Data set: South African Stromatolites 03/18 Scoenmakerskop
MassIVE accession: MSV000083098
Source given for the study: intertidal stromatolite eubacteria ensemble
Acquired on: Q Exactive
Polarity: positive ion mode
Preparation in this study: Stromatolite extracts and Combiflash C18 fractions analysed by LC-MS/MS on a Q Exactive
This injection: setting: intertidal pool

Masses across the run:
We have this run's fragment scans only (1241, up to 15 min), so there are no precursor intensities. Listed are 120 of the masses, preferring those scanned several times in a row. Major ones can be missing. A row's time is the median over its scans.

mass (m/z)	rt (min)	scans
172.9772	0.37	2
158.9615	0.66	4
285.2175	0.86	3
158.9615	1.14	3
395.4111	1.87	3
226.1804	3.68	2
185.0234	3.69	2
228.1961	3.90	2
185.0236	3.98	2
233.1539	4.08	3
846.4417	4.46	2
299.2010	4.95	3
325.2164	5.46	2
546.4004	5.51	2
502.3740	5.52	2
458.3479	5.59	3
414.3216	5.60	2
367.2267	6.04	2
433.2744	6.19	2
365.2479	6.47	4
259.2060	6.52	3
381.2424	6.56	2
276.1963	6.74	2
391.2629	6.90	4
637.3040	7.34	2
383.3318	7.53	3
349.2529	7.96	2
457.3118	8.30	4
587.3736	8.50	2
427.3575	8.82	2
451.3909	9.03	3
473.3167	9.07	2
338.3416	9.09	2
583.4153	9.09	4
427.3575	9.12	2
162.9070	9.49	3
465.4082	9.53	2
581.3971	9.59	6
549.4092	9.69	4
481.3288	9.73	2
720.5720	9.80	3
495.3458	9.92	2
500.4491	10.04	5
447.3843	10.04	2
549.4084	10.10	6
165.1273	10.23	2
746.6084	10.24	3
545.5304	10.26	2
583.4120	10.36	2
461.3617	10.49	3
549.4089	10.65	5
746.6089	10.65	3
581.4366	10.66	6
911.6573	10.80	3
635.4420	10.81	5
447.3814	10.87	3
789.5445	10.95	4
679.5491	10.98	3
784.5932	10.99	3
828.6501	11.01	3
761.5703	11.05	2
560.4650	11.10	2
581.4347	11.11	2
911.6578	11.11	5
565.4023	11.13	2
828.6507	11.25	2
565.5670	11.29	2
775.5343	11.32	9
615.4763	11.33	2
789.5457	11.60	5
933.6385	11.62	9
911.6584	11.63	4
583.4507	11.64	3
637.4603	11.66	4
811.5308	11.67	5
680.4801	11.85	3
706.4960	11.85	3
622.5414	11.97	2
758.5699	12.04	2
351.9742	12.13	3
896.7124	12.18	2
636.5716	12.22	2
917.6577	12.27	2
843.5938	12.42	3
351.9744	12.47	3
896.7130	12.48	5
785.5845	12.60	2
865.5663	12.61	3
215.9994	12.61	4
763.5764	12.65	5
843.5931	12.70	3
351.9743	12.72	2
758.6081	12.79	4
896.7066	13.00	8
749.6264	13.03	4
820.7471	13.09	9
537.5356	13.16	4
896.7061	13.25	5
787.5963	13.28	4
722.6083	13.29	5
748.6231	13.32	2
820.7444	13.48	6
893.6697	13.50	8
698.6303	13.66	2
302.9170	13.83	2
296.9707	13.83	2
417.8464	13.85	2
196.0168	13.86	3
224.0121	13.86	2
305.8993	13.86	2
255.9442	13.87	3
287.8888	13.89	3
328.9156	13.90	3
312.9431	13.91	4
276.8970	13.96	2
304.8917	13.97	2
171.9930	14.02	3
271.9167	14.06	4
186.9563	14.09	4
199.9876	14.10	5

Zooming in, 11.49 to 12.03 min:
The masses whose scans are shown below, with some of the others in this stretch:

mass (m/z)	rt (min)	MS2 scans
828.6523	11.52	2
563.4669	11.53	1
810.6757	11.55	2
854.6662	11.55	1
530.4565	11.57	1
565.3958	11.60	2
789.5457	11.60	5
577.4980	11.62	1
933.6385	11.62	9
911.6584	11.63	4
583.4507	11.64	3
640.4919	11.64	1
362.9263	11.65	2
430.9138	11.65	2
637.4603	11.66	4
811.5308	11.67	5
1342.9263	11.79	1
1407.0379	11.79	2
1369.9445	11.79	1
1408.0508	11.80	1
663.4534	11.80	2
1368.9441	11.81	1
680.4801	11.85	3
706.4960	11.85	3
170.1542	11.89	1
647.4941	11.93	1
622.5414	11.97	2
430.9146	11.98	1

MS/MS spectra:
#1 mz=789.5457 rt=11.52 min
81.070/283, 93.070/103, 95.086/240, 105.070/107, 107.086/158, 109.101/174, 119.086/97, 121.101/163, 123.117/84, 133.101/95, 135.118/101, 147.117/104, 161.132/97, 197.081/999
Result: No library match. No confident formula. Low-mass fragments fit 161.132 C12H17+, 147.117 C11H15+, 135.118 C10H15+, 133.101 C10H13+, 123.117 C9H15+, 121.101 C9H13+, 119.086 C9H11+, 109.101 C8H13+, 107.086 C8H11+, 105.070 C8H9+, 95.086 C7H11+, 93.070 C7H9+, 81.070 C6H9+.

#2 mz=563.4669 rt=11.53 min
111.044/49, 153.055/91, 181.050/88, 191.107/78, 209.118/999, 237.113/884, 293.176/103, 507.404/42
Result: Composition C35H63O5+; not identified further. Estimated probability 0.98.
Assigned peaks: 507.404 C31H55O5+ (loss of C4H8); 293.176 C17H25O4+; 237.113 C13H17O4+; 209.118 C12H17O3+; 191.107 C12H15O2+; 181.050 C9H9O4+; 153.055 C8H9O3+; 111.044 C6H7O2+

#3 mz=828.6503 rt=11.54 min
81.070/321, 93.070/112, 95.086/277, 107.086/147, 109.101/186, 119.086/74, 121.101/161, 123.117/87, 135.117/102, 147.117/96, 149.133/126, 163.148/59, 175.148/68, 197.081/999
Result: Tentative composition C54H86NO5+. Estimated probability 0.74.
Assigned peaks: 197.081 C10H13O4+; 175.148 C13H19+; 163.148 C12H19+; 149.133 C11H17+; 147.117 C11H15+; 135.117 C10H15+; 123.117 C9H15+; 121.101 C9H13+; 119.086 C9H11+; 109.101 C8H13+; 107.086 C8H11+; 95.086 C7H11+; 93.070 C7H9+; 81.070 C6H9+

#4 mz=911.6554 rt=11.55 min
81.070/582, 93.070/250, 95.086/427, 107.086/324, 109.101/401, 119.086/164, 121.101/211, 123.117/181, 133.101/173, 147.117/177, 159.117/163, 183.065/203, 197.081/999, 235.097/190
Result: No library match. No confident formula. Low-mass fragments fit 159.117 C12H15+, 147.117 C11H15+, 133.101 C10H13+, 123.117 C9H15+, 121.101 C9H13+, 119.086 C9H11+, 109.101 C8H13+, 107.086 C8H11+, 95.086 C7H11+, 93.070 C7H9+, 81.070 C6H9+.

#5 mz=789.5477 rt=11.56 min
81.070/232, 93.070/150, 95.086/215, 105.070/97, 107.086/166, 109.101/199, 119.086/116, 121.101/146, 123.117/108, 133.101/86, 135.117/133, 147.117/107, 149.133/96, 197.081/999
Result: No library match. No confident formula. Low-mass fragments fit 149.133 C11H17+, 147.117 C11H15+, 135.117 C10H15+, 133.101 C10H13+, 123.117 C9H15+, 121.101 C9H13+, 119.086 C9H11+, 109.101 C8H13+, 107.086 C8H11+, 105.070 C8H9+, 95.086 C7H11+, 93.070 C7H9+, 81.070 C6H9+.

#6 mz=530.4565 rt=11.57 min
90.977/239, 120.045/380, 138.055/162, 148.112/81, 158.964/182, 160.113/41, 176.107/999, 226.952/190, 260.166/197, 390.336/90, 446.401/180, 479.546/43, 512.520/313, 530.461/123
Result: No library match. No confident formula. Low-mass fragments fit 148.112 C10H14N+, 138.055 C7H8NO2+.

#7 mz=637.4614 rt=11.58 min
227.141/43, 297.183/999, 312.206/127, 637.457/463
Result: Tentative composition C42H62NaO3+. This ion alone may not settle the call. Estimated probability 0.68.
Assigned peaks: 637.457 precursor; 312.206 C19H29NaO2+•; 297.183 C18H26NaO2+; 227.141 C14H20NaO+

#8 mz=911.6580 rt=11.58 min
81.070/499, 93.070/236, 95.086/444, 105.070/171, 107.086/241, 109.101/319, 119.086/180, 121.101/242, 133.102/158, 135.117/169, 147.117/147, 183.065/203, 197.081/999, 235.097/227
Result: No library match. No confident formula. Low-mass fragments fit 147.117 C11H15+, 135.117 C10H15+, 133.102 C10H13+, 121.101 C9H13+, 119.086 C9H11+, 109.101 C8H13+, 107.086 C8H11+, 105.070 C8H9+, 95.086 C7H11+, 93.070 C7H9+, 81.070 C6H9+.

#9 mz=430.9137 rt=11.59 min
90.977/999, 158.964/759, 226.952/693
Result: Reads as salt cluster ion. Estimated probability 0.84.

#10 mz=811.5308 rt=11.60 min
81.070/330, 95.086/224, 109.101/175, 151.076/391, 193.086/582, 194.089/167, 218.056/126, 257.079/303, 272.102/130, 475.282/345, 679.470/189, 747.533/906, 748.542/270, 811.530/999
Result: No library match. No confident formula. Low-mass fragments fit 109.101 C8H13+, 95.086 C7H11+, 81.070 C6H9+.

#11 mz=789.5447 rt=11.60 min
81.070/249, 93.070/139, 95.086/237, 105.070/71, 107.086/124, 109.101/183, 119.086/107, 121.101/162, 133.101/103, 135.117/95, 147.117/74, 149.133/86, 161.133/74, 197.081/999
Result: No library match. No confident formula. Low-mass fragments fit 161.133 C12H17+, 149.133 C11H17+, 147.117 C11H15+, 135.117 C10H15+, 133.101 C10H13+, 121.101 C9H13+, 119.086 C9H11+, 109.101 C8H13+, 107.086 C8H11+, 105.070 C8H9+, 95.086 C7H11+, 93.070 C7H9+, 81.070 C6H9+.

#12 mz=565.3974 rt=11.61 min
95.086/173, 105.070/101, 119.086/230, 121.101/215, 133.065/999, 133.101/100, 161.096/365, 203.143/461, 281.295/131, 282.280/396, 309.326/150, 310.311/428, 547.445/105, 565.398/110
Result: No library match. Formula candidates: C30H53N4O6+, score 0.14. Low-mass fragments fit 133.101 C10H13+, 121.101 C9H13+, 119.086 C9H11+, 105.070 C8H9+, 95.086 C7H11+.

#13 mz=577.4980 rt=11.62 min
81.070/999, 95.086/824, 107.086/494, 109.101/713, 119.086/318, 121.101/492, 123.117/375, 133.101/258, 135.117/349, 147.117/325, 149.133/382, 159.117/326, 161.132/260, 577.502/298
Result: Tentative composition C40H65O2+. Estimated probability 0.74.
Assigned peaks: 577.502 precursor; 161.132 C12H17+; 159.117 C12H15+; 149.133 C11H17+; 147.117 C11H15+; 135.117 C10H15+; 133.101 C10H13+; 123.117 C9H15+; 121.101 C9H13+; 119.086 C9H11+; 109.101 C8H13+; 107.086 C8H11+; 95.086 C7H11+; 81.070 C6H9+

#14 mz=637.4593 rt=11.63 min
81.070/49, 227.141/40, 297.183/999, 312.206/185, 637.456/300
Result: Ion C42H62NaO3+, likely [M+Na]+ of C42H62O3; structure open. This ion alone may not settle the call. Estimated probability 0.73.
Assigned peaks: 637.456 precursor; 312.206 C19H29NaO2+•; 297.183 C18H26NaO2+; 227.141 C14H20NaO+; 81.070 C6H9+

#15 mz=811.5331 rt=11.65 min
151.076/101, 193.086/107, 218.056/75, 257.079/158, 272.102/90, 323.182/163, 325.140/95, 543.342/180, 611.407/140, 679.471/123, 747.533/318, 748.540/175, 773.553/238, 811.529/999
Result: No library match. No confident formula.

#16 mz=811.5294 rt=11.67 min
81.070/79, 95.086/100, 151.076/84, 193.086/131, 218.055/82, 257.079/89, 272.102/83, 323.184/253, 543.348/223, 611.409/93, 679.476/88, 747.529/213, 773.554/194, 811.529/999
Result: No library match. No confident formula. Low-mass fragments fit 95.086 C7H11+, 81.070 C6H9+.

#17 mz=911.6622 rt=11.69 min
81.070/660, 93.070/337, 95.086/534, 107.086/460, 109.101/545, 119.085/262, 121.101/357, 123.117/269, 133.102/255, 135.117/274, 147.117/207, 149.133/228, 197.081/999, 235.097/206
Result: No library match. No confident formula. Low-mass fragments fit 149.133 C11H17+, 147.117 C11H15+, 135.117 C10H15+, 133.102 C10H13+, 123.117 C9H15+, 121.101 C9H13+, 119.085 C9H11+, 109.101 C8H13+, 107.086 C8H11+, 95.086 C7H11+, 93.070 C7H9+, 81.070 C6H9+.

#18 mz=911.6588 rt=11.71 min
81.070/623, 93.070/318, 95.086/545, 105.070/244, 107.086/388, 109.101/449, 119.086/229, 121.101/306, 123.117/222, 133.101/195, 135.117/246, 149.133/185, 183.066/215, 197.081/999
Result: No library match. No confident formula. Low-mass fragments fit 149.133 C11H17+, 135.117 C10H15+, 133.101 C10H13+, 123.117 C9H15+, 121.101 C9H13+, 119.086 C9H11+, 109.101 C8H13+, 107.086 C8H11+, 105.070 C8H9+, 95.086 C7H11+, 93.070 C7H9+, 81.070 C6H9+.

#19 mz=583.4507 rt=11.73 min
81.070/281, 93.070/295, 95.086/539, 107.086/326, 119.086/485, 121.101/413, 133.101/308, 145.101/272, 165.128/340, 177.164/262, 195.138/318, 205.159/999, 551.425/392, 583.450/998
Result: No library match. Formula candidates: C41H59O2+, score 0.83; C33H63N2O4S+, score 0.09. If C41H59O2+: fragment formulas: 551.425 C40H55O+, 205.159 C14H21O+, 195.138 C12H19O2+, 177.164 C13H21+, 165.128 C11H17O+, 145.101 C11H13+, 133.101 C10H13+, 121.101 C9H13+, 119.086 C9H11+, 107.086 C8H11+, 95.086 C7H11+, 93.070 C7H9+, 81.070 C6H9+. Mass differences fit CH4O to 551.425.

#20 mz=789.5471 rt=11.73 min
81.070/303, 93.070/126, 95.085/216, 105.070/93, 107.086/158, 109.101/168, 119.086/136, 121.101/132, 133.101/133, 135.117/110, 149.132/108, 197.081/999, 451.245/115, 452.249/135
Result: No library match. No confident formula. Low-mass fragments fit 149.132 C11H17+, 135.117 C10H15+, 133.101 C10H13+, 121.101 C9H13+, 119.086 C9H11+, 109.101 C8H13+, 107.086 C8H11+, 105.070 C8H9+, 95.085 C7H11+, 93.070 C7H9+, 81.070 C6H9+.

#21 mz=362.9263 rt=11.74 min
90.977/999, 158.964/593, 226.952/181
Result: Reads as salt cluster ion. Estimated probability 0.80.

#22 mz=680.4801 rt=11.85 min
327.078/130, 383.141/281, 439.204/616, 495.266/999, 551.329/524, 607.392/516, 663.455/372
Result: Likely Tris(2,4-di-tert-butylphenyl)phosphate, CC(C)(C)c1ccc(OP(=O)(Oc2ccc(C(C)(C)C)cc2C(C)(C)C)Oc2ccc(C(C)(C)C)cc2C(C)(C)C)c(C(C)(C)C)c1 (C42H63O4P, [M+NH4]+). Estimated probability 0.84.
Chance of each structure for C42H63O4P [M+NH4]+: Tris(2,4-di-tert-butylphenyl)phosphate, CC(C)(C)c1ccc(OP(=O)(Oc2ccc(C(C)(C)C)cc2C(C)(C)C)Oc2ccc(C(C)(C)C)cc2C(C)(C)C)c(C(C)(C)C)c1 (0.84); none of these (0.16)
Assigned peaks: 663.455 C42H64O4P+ (loss of NH3); 607.392 C38H56O4P+ (loss of C4H11N); 551.329 C34H48O4P+ (loss of C8H19N); 495.266 C30H40O4P+ (loss of C12H27N); 439.204 C26H32O4P+; 383.141 C22H24O4P+; 327.078 C18H16O4P+

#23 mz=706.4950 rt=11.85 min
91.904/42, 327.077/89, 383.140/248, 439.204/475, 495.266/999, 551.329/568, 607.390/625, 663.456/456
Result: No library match. Formula candidates: C46H64N3O3+, score 0.18.

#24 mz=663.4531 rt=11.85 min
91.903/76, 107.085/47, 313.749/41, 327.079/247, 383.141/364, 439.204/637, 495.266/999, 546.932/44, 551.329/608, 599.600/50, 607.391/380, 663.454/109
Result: Appears at about the same time as scan 22, and the two masses fit one molecule, C42H63O4P, as [M+NH4]+ there and [M+H]+ here. Tris(2,4-di-tert-butylphenyl)phosphate, C42H63O4P, [M+H]+, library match (level 2). SMILES CC(C)(C)c1ccc(OP(=O)(Oc2ccc(C(C)(C)C)cc2C(C)(C)C)Oc2ccc(C(C)(C)C)cc2C(C)(C)C)c(C(C)(C)C)c1.
Assigned peaks: 663.454 precursor; 607.391 C38H56O4P+ (loss of C4H8); 551.329 C34H48O4P+ (loss of C8H16); 495.266 C30H40O4P+ (loss of C12H24); 439.204 C26H32O4P+; 383.141 C22H24O4P+

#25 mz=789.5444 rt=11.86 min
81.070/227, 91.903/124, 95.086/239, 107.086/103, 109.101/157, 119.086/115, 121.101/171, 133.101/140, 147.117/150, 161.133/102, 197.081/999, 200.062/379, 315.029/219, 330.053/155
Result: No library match. No confident formula. Low-mass fragments fit 161.133 C12H17+, 147.117 C11H15+, 133.101 C10H13+, 121.101 C9H13+, 119.086 C9H11+, 109.101 C8H13+, 107.086 C8H11+, 95.086 C7H11+, 81.070 C6H9+.

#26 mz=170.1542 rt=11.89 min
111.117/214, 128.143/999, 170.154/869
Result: Ion C10H20NO+, likely [M+H]+ of C10H19NO; structure open. Estimated probability 0.90.
Assigned peaks: 170.154 precursor; 128.143 C8H18N+ (loss of C2H2O); 111.117 C8H15+ (loss of C2H5NO)

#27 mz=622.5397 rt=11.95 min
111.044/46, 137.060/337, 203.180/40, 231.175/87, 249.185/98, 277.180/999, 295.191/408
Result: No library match. Formula candidates: C38H72NO5+, score 0.66. The first would be C38H68O5 as [M+NH4]+. If C38H72NO5+: peaks explained: 295.191 C17H27O4+, 277.180 C17H25O3+, 249.185 C16H25O2+, 231.175 C16H23O+, 203.180 C15H23+, 137.060 C8H9O2+, 111.044 C6H7O2+.

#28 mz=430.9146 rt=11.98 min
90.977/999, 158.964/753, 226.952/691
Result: Reads as salt cluster ion. Estimated probability 0.84.

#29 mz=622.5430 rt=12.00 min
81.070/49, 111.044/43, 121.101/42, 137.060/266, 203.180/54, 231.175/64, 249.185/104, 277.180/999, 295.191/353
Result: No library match. Formula candidates: C38H72NO5+, score 0.53. The first would be C38H68O5 as [M+NH4]+. If C38H72NO5+: fragments: 295.191 C17H27O4+, 277.180 C17H25O3+, 249.185 C16H25O2+, 231.175 C16H23O+, 203.180 C15H23+, 137.060 C8H9O2+, 121.101 C9H13+, 111.044 C6H7O2+, 81.070 C6H9+.

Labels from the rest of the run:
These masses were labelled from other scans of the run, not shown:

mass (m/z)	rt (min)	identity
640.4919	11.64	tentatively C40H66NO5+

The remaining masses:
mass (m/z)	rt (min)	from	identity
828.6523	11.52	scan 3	tentatively C54H86NO5+
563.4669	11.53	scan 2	C35H63O5+
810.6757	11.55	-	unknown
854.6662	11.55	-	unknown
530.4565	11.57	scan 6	unknown
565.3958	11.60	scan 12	unknown
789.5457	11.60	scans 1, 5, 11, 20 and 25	unknown
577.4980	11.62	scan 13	tentatively C40H65O2+
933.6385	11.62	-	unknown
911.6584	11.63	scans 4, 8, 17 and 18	unknown
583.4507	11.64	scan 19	unknown
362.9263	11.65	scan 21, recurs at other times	probably a salt cluster ion (perhaps background, or a peak's tail)
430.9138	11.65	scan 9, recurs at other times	probably a salt cluster ion (perhaps background, or a peak's tail)
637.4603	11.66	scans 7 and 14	probably C42H62O3 [M+Na]+
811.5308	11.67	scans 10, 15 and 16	unknown
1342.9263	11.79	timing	probably [2M+NH4]+ of the molecule that gives 663.4534 (putatively Tris(2,4-di-tert-butylphenyl)phosphate), usually a lab contaminant
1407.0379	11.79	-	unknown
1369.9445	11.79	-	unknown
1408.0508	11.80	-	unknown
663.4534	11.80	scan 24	putatively Tris(2,4-di-tert-butylphenyl)phosphate, C42H63O4P [M+H]+, usually a lab contaminant
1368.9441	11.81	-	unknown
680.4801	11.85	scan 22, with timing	probably [M+NH4]+ of the molecule that gives 663.4534 (putatively Tris(2,4-di-tert-butylphenyl)phosphate), usually a lab contaminant
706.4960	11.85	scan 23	unknown
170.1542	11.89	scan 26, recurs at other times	probably C10H19NO [M+H]+ (perhaps background, or a peak's tail)
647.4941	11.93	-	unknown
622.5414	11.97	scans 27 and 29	unknown
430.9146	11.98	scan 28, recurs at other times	probably a salt cluster ion (perhaps background, or a peak's tail)

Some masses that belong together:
- At 11.80 min, 3 masses probably come from one molecule, putatively Tris(2,4-di-tert-butylphenyl)phosphate (C42H63O4P), usually a lab contaminant: 663.4534 [M+H]+, 680.4801 [M+NH4]+ and 1342.9263 [2M+NH4]+.